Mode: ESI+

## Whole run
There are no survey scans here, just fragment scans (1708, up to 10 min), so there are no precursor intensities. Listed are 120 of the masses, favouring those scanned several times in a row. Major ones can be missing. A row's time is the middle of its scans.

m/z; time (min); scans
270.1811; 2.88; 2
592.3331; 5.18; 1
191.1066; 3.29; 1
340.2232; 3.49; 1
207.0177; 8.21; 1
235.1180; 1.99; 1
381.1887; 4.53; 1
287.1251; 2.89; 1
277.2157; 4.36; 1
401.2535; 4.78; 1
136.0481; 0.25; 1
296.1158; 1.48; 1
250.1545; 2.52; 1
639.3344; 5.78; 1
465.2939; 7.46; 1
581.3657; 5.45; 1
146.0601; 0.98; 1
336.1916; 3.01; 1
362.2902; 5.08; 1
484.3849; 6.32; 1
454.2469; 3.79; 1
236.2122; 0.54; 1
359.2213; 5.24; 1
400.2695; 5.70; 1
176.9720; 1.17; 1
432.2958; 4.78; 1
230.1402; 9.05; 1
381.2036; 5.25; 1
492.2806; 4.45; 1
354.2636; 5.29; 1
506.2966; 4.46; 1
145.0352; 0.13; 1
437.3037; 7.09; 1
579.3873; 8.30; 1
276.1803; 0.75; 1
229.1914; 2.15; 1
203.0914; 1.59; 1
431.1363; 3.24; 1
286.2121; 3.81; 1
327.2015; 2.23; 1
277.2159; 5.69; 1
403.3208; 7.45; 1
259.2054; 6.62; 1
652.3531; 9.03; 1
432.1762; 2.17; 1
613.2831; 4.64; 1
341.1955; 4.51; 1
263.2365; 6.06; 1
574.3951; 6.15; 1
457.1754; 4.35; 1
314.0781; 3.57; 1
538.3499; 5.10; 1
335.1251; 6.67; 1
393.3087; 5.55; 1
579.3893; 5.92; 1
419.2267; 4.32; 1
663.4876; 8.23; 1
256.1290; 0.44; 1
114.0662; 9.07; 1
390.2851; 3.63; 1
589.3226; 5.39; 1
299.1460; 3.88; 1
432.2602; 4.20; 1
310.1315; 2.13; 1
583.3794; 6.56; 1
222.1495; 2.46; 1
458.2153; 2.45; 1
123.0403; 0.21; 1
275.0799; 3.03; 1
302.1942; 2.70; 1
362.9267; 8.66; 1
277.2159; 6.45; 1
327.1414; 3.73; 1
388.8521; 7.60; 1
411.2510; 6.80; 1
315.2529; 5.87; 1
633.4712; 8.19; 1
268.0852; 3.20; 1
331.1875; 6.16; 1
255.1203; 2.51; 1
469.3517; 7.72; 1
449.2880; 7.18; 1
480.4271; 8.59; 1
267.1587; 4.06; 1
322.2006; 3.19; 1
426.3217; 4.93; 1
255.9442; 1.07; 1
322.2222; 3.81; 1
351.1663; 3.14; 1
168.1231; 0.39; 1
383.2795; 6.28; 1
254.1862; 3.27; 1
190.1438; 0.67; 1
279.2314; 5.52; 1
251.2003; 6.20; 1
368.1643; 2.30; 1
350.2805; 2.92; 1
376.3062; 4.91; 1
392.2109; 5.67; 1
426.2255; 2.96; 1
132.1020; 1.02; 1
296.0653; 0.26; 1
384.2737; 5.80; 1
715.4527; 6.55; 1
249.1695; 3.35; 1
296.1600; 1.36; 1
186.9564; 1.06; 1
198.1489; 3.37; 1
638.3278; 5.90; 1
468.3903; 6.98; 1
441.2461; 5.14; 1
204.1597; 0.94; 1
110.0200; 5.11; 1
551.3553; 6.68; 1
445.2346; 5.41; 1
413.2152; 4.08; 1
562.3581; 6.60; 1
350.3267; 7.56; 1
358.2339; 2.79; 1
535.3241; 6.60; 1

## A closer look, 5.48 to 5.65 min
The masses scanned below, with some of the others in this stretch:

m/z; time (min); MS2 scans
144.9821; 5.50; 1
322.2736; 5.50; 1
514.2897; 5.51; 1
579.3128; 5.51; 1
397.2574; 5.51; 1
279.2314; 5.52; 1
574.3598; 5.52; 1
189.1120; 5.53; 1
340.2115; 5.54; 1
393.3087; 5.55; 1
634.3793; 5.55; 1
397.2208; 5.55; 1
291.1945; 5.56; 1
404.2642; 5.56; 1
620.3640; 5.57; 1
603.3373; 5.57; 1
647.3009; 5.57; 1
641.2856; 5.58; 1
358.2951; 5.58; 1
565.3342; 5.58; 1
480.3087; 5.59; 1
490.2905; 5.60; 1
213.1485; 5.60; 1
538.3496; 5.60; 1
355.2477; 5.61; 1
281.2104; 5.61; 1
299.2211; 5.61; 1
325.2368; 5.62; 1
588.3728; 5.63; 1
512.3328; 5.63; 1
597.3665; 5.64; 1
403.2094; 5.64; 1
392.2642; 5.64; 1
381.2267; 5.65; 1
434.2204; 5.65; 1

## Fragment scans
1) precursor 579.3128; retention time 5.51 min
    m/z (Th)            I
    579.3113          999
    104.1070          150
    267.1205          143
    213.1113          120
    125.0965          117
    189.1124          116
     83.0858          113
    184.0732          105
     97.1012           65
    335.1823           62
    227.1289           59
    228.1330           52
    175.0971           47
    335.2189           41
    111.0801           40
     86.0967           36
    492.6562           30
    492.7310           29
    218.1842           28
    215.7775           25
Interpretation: Small ions: 125.0965 C8H13O+, 104.1070 C5H14NO+, 97.1012 C7H13+, 86.0967 C5H12N+, 83.0858 C6H11+. Possible markers: 104.1070 (choline).

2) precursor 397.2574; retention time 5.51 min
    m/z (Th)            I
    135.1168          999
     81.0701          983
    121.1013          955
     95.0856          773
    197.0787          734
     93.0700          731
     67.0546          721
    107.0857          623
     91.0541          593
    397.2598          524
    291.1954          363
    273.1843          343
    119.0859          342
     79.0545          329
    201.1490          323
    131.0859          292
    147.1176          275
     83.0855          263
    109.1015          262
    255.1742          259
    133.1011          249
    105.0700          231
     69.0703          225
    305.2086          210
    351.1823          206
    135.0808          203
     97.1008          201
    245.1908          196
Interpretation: The ion is C22H37O6+.
Annotated peaks: 397.2598 = C22H37O6+ precursor; 291.1954 = C18H27O3+; 245.1908 = C17H25O+; 201.1490 = C11H21O3+; 147.1176 = C11H15+; 135.1168 = C10H15+; 135.0808 = C9H11O+; 133.1011 = C10H13+; 131.0859 = C10H11+; 121.1013 = C9H13+; 119.0859 = C9H11+; 109.1015 = C8H13+; 107.0857 = C8H11+; 105.0700 = C8H9+; 97.1008 = C7H13+; 95.0856 = C7H11+; 93.0700 = C7H9+; 91.0541 = C7H7+; 83.0855 = C6H11+; 81.0701 = C6H9+; 79.0545 = C6H7+; 69.0703 = C5H9+; 67.0546 = C5H7+

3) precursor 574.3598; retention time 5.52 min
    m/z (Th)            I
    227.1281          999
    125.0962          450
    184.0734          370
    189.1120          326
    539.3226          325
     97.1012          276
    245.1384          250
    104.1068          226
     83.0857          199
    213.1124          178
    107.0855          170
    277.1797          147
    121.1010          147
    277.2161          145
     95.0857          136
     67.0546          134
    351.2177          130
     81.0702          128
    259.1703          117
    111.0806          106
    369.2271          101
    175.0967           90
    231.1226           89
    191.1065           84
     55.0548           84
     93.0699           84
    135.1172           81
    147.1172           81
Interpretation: Precursor loses H2O + NH3 to 539.3226. Small ions: 147.1172 C11H15+, 135.1172 C10H15+, 125.0962 C8H13O+, 121.1010 C9H13+, 111.0806 C7H11O+, 107.0855 C8H11+, 104.1068 C5H14NO+, 97.1012 C7H13+, 95.0857 C7H11+, 93.0699 C7H9+, 83.0857 C6H11+, 81.0702 C6H9+, 67.0546 C5H7+, 55.0548 C4H7+. Possible markers: 104.1068 (choline).

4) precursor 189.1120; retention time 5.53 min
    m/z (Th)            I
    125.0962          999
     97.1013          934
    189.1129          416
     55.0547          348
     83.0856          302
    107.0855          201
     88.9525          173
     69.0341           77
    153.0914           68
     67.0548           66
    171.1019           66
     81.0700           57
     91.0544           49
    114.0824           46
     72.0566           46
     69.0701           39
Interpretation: The ion is C9H17O4+. Likely class: Fatty Acyls.
Annotated peaks: 189.1129 = C9H17O4+ precursor; 171.1019 = C9H15O3+ loss of H2O; 153.0914 = C9H13O2+ loss of 2 H2O; 125.0962 = C8H13O+ loss of CH2O2 + H2O; 107.0855 = C8H11+; 97.1013 = C7H13+ loss of C2H4O4; 91.0544 = C7H7+; 83.0856 = C6H11+; 81.0700 = C6H9+; 69.0341 = C4H5O+; 67.0548 = C5H7+; 55.0547 = C4H7+

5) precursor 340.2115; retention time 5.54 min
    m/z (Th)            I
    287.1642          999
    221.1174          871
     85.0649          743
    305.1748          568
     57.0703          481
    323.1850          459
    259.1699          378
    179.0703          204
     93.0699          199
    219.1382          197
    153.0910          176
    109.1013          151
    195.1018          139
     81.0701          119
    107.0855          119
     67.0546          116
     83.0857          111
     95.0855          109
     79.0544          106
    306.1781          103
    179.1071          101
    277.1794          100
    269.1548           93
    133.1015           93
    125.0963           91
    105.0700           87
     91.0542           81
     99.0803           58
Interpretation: Likely formula C18H26O5 ([M+NH4]+, ion C18H30NO5+).
Annotated peaks: 323.1850 = C18H27O5+ loss of NH3; 305.1748 = C18H25O4+ loss of H2O + NH3; 287.1642 = C18H23O3+ loss of 2 H2O + NH3; 277.1794 = C17H25O3+ loss of CH5NO2; 269.1548 = C18H21O2+; 259.1699 = C17H23O2+; 221.1174 = C13H17O3+; 219.1382 = C14H19O2+; 195.1018 = C11H15O3+; 179.1071 = C11H15O2+; 179.0703 = C10H11O3+; 153.0910 = C9H13O2+; 133.1015 = C10H13+; 125.0963 = C8H13O+; 109.1013 = C8H13+; 107.0855 = C8H11+; 105.0700 = C8H9+; 99.0803 = C6H11O+; 95.0855 = C7H11+; 93.0699 = C7H9+; 91.0542 = C7H7+; 85.0649 = C5H9O+; 83.0857 = C6H11+; 81.0701 = C6H9+; 79.0544 = C6H7+; 67.0546 = C5H7+; 57.0703 = C4H9+

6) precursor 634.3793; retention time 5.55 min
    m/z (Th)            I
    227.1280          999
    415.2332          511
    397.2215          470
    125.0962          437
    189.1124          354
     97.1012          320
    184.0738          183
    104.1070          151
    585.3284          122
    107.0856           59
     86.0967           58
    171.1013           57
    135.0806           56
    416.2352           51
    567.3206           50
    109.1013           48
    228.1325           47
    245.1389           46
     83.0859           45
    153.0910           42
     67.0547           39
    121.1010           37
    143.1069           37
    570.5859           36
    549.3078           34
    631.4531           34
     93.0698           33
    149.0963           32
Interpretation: Likely formula C31H52O12 ([M+NH4]+, ion C31H56NO12+).
Annotated peaks: 585.3284 = C30H49O11+; 415.2332 = C21H35O8+; 397.2215 = C21H33O7+; 245.1389 = C12H21O5+; 227.1280 = C12H19O4+; 189.1124 = C9H17O4+; 171.1013 = C9H15O3+; 153.0910 = C9H13O2+; 135.0806 = C9H11O+; 125.0962 = C8H13O+; 109.1013 = C8H13+; 107.0856 = C8H11+; 97.1012 = C7H13+; 83.0859 = C6H11+

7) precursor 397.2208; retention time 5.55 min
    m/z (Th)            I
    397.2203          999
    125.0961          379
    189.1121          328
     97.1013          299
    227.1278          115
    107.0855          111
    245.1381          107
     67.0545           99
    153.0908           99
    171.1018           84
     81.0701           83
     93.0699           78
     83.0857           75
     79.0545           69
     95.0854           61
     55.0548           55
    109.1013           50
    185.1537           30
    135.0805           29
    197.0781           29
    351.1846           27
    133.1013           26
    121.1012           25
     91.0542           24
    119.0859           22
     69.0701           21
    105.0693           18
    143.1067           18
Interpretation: Tentative formulas, best first: C21H33O7+, score 0.48. Small ions: 171.1018 C9H15O3+, 133.1013 C10H13+, 121.1012 C9H13+, 119.0859 C9H11+, 109.1013 C8H13+, 107.0855 C8H11+, 97.1013 C7H13+, 95.0854 C7H11+, 93.0699 C7H9+, 91.0542 C7H7+, 83.0857 C6H11+, 81.0701 C6H9+, 79.0545 C6H7+, 69.0701 C5H9+, 67.0545 C5H7+, 55.0548 C4H7+.

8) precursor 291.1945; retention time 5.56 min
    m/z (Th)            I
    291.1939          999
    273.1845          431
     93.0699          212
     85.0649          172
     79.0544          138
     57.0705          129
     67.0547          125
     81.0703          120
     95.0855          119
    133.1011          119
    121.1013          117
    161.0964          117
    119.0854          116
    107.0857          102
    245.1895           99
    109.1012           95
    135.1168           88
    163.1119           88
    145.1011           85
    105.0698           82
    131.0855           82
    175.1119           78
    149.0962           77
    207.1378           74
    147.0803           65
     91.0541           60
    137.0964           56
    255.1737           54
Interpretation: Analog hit: FA 18:4 | [M+H]+ | delta +13.9793 | +O -H2. 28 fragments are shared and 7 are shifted. Formula C18H26O3, [M+H]+. Suggests CH2 oxidized to a carbonyl. The link is tentative.
Annotated peaks: 291.1939 = C18H27O3+ precursor; 273.1845 = C18H25O2+ loss of H2O; 207.1378 = C13H19O2+ loss of C5H8O; 175.1119 = C12H15O+; 163.1119 = C11H15O+; 161.0964 = C11H13O+; 149.0962 = C10H13O+; 147.0803 = C10H11O+; 145.1011 = C11H13+; 137.0964 = C9H13O+; 135.1168 = C10H15+; 133.1011 = C10H13+; 131.0855 = C10H11+; 121.1013 = C9H13+; 119.0854 = C9H11+; 109.1012 = C8H13+; 107.0857 = C8H11+; 105.0698 = C8H9+; 95.0855 = C7H11+; 93.0699 = C7H9+; 91.0541 = C7H7+; 85.0649 = C5H9O+; 81.0703 = C6H9+; 79.0544 = C6H7+; 67.0547 = C5H7+; 57.0705 = C4H9+

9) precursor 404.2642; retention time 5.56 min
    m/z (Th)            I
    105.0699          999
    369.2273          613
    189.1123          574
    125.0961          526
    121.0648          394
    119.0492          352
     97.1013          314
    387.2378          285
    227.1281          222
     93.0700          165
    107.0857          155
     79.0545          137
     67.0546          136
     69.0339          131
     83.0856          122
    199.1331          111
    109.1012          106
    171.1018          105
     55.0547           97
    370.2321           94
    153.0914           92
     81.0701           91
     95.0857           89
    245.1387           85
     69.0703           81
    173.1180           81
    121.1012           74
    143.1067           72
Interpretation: Likely formula C20H34O7 ([M+NH4]+, ion C20H38NO7+).
Annotated peaks: 387.2378 = C20H35O7+ loss of NH3; 369.2273 = C20H33O6+ loss of H2O + NH3; 245.1387 = C12H21O5+; 227.1281 = C12H19O4+; 199.1331 = C11H19O3+; 189.1123 = C9H17O4+; 173.1180 = C9H17O3+; 171.1018 = C9H15O3+; 153.0914 = C9H13O2+; 143.1067 = C8H15O2+; 125.0961 = C8H13O+; 121.1012 = C9H13+; 121.0648 = C8H9O+; 119.0492 = C8H7O+; 109.1012 = C8H13+; 107.0857 = C8H11+; 105.0699 = C8H9+; 97.1013 = C7H13+; 95.0857 = C7H11+; 93.0700 = C7H9+; 83.0856 = C6H11+; 81.0701 = C6H9+; 79.0545 = C6H7+; 69.0703 = C5H9+; 69.0339 = C4H5O+; 67.0546 = C5H7+; 55.0547 = C4H7+

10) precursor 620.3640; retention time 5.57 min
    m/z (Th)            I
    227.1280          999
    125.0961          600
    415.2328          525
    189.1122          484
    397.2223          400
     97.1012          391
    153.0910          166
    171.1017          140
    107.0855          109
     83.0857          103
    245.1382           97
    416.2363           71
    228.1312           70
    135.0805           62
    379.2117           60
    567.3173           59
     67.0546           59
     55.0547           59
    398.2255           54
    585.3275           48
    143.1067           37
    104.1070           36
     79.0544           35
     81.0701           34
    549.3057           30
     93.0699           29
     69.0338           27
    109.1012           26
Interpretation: Tentative composition C30H54NO12+.
Annotated peaks: 585.3275 = C30H49O11+ loss of H2O + NH3; 567.3173 = C30H47O10+ loss of 2 H2O + NH3; 415.2328 = C21H35O8+; 397.2223 = C21H33O7+; 245.1382 = C12H21O5+; 227.1280 = C12H19O4+; 189.1122 = C9H17O4+; 171.1017 = C9H15O3+; 153.0910 = C9H13O2+; 135.0805 = C9H11O+; 125.0961 = C8H13O+; 107.0855 = C8H11+; 97.1012 = C7H13+; 83.0857 = C6H11+; 67.0546 = C5H7+; 55.0547 = C4H7+

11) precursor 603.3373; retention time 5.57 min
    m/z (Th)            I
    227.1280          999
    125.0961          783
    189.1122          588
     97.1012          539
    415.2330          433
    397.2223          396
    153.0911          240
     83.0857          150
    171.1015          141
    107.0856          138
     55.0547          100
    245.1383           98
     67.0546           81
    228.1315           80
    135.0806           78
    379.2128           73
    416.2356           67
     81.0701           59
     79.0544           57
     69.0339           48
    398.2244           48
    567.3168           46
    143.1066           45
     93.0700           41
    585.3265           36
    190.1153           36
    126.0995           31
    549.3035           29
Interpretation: Tentative composition C30H51O12+.
Annotated peaks: 567.3168 = C30H47O10+ loss of 2 H2O; 415.2330 = C21H35O8+; 397.2223 = C21H33O7+; 379.2128 = C21H31O6+; 245.1383 = C12H21O5+; 227.1280 = C12H19O4+; 189.1122 = C9H17O4+; 171.1015 = C9H15O3+; 153.0911 = C9H13O2+; 143.1066 = C8H15O2+; 135.0806 = C9H11O+; 125.0961 = C8H13O+; 107.0856 = C8H11+; 97.1012 = C7H13+; 93.0700 = C7H9+; 83.0857 = C6H11+; 81.0701 = C6H9+; 79.0544 = C6H7+; 69.0339 = C4H5O+; 67.0546 = C5H7+; 55.0547 = C4H7+

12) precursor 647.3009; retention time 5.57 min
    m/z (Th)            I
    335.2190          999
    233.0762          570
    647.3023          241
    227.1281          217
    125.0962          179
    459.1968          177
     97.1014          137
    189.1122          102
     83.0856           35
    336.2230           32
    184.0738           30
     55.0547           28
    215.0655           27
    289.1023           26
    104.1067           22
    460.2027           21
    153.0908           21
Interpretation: Tentative formulas, best first: C29H47N2O14+, score 0.12. Small ions: 97.1014 C7H13+.

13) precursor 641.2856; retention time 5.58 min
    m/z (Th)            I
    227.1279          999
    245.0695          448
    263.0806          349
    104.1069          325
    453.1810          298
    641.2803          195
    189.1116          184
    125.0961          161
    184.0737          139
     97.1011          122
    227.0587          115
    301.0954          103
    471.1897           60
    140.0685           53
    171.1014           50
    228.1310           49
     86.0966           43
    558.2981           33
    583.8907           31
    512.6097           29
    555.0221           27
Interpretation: Tentative formulas, best first: C37H41N2O8+, score 0.12. Small ions: 104.1069 C5H14NO+, 97.1011 C7H13+. Possible markers: 104.1069 (choline).

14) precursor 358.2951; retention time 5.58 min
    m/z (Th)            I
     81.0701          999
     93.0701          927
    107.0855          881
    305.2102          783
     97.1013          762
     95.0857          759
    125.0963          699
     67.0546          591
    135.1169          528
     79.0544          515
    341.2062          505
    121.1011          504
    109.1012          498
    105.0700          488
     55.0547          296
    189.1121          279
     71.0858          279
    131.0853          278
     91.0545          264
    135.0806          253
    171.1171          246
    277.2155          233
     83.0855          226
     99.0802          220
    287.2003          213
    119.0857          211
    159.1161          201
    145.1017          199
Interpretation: Likely formula C20H36O4 ([M+NH4]+, ion C20H40NO4+).
Annotated peaks: 277.2155 = C18H29O2+; 189.1121 = C9H17O4+; 171.1171 = C13H15+; 159.1161 = C12H15+; 145.1017 = C11H13+; 135.1169 = C10H15+; 135.0806 = C9H11O+; 131.0853 = C10H11+; 125.0963 = C8H13O+; 121.1011 = C9H13+; 119.0857 = C9H11+; 109.1012 = C8H13+; 107.0855 = C8H11+; 105.0700 = C8H9+; 99.0802 = C6H11O+; 97.1013 = C7H13+; 95.0857 = C7H11+; 93.0701 = C7H9+; 91.0545 = C7H7+; 83.0855 = C6H11+; 81.0701 = C6H9+; 79.0544 = C6H7+; 71.0858 = C5H11+; 67.0546 = C5H7+; 55.0547 = C4H7+

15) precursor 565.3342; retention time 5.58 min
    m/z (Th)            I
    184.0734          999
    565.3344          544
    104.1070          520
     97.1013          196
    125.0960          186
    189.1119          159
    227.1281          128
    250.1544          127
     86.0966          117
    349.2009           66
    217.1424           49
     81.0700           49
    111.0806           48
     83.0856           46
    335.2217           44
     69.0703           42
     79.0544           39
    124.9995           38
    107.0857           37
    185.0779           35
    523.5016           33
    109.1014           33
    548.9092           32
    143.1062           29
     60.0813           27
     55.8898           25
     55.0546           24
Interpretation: Small ions: 104.1070 C5H14NO+, 97.1013 C7H13+, 86.0966 C5H12N+. Possible markers: 104.1070 (choline).

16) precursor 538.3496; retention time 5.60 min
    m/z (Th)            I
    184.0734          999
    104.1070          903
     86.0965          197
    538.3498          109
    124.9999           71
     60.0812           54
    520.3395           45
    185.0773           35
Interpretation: [M+H]+ of LPC 18:1;O, C26H52NO8P.
Annotated peaks: 538.3498 = C26H53NO8P+ precursor; 520.3395 = C26H51NO7P+ loss of H2O; 184.0734 = C5H15NO4P+; 124.9999 = C2H6O4P+; 104.1070 = C5H14NO+; 86.0965 = C5H12N+; 60.0812 = C3H10N+

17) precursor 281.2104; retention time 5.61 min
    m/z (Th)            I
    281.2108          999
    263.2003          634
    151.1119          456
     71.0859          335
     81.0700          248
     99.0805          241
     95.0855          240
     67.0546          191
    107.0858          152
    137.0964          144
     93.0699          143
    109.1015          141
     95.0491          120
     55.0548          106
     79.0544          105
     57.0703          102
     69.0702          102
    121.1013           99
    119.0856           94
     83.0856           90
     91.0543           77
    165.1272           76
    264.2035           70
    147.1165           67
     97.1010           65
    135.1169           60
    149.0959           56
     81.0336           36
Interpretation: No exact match. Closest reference: FA 18:3;O ([M+H]+ 295.2268), shifted by -14.0157 (-CH2). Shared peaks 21, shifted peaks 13. Likely C17H28O3, observed as [M+H]+. Probably one CH2 fewer (demethylated form or lower homolog); the site is not known. The link is tentative.
Annotated peaks: 281.2108 = C17H29O3+ precursor; 263.2003 = C17H27O2+ loss of H2O; 165.1272 = C11H17O+; 151.1119 = C10H15O+; 149.0959 = C10H13O+; 147.1165 = C11H15+; 137.0964 = C9H13O+; 135.1169 = C10H15+; 121.1013 = C9H13+; 119.0856 = C9H11+; 109.1015 = C8H13+; 107.0858 = C8H11+; 99.0805 = C6H11O+; 97.1010 = C7H13+; 95.0855 = C7H11+; 95.0491 = C6H7O+; 93.0699 = C7H9+; 91.0543 = C7H7+; 83.0856 = C6H11+; 81.0700 = C6H9+; 81.0336 = C5H5O+; 79.0544 = C6H7+; 71.0859 = C5H11+; 69.0702 = C5H9+; 67.0546 = C5H7+; 57.0703 = C4H9+; 55.0548 = C4H7+

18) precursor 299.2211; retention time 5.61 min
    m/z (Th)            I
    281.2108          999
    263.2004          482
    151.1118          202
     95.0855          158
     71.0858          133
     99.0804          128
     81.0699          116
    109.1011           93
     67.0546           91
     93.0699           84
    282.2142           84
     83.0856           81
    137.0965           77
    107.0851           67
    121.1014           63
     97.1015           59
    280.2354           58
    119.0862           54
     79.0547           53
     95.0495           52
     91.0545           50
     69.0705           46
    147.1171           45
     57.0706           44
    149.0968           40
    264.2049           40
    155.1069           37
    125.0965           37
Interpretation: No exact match. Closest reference: FA 18:1;O2 ([M+H-H2O]+ 297.2424), shifted by +1.9793 (+O -CH2). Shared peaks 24, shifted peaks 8. That gives C17H31O4+. Treat the relationship as a lead only.
Annotated peaks: 281.2108 = C17H29O3+ loss of H2O; 263.2004 = C17H27O2+ loss of 2 H2O; 155.1069 = C9H15O2+; 151.1118 = C10H15O+; 149.0968 = C10H13O+; 147.1171 = C11H15+; 137.0965 = C9H13O+; 125.0965 = C8H13O+; 121.1014 = C9H13+; 119.0862 = C9H11+; 109.1011 = C8H13+; 107.0851 = C8H11+; 99.0804 = C6H11O+; 97.1015 = C7H13+; 95.0855 = C7H11+; 95.0495 = C6H7O+; 93.0699 = C7H9+; 91.0545 = C7H7+; 83.0856 = C6H11+; 81.0699 = C6H9+; 79.0547 = C6H7+; 71.0858 = C5H11+; 69.0705 = C5H9+; 67.0546 = C5H7+; 57.0706 = C4H9+

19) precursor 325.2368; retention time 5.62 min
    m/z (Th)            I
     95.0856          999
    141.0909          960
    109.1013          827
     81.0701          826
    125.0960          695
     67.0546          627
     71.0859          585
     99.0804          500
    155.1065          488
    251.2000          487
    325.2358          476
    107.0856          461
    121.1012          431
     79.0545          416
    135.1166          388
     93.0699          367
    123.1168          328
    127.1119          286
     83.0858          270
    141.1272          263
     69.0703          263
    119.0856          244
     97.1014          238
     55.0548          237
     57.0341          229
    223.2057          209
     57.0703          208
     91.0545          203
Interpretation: The ion is C19H33O4+.
Annotated peaks: 325.2358 = C19H33O4+ precursor; 251.2000 = C16H27O2+ loss of C3H6O2; 223.2057 = C15H27O+; 155.1065 = C9H15O2+; 141.1272 = C9H17O+; 141.0909 = C8H13O2+; 135.1166 = C10H15+; 127.1119 = C8H15O+; 125.0960 = C8H13O+; 123.1168 = C9H15+; 121.1012 = C9H13+; 119.0856 = C9H11+; 109.1013 = C8H13+; 107.0856 = C8H11+; 99.0804 = C6H11O+; 97.1014 = C7H13+; 95.0856 = C7H11+; 93.0699 = C7H9+; 91.0545 = C7H7+; 83.0858 = C6H11+; 81.0701 = C6H9+; 79.0545 = C6H7+; 71.0859 = C5H11+; 69.0703 = C5H9+; 67.0546 = C5H7+; 57.0703 = C4H9+; 57.0341 = C3H5O+; 55.0548 = C4H7+

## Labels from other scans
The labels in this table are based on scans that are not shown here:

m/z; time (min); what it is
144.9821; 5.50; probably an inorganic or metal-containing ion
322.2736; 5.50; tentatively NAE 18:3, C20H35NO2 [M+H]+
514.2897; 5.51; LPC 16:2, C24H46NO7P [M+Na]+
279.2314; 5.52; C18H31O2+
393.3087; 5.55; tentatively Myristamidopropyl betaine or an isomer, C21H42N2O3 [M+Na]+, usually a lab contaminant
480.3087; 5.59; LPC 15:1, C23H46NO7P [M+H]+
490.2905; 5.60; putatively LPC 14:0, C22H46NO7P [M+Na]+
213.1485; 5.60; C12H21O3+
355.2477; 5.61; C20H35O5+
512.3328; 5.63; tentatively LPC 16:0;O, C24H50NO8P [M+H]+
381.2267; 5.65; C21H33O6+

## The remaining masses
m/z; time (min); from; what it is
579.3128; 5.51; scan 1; not assigned
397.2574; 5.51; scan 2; C22H37O6+
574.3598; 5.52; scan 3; not assigned
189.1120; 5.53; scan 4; C9H17O4+
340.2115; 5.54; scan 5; probably C18H26O5 [M+NH4]+
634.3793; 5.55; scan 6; probably C31H52O12 [M+NH4]+
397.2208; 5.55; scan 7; not assigned
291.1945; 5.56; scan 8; probably C18H26O3 [M+H]+
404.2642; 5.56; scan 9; probably C20H34O7 [M+NH4]+
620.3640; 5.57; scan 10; tentatively C30H54NO12+
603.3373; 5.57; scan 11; tentatively C30H51O12+
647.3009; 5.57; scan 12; not assigned
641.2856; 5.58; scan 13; not assigned
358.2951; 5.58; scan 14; probably C20H36O4 [M+NH4]+
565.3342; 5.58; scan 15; not assigned
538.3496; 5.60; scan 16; LPC 18:1;O, C26H52NO8P [M+H]+
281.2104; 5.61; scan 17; probably C17H28O3 [M+H]+
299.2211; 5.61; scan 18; C17H31O4+
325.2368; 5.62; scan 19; C19H33O4+
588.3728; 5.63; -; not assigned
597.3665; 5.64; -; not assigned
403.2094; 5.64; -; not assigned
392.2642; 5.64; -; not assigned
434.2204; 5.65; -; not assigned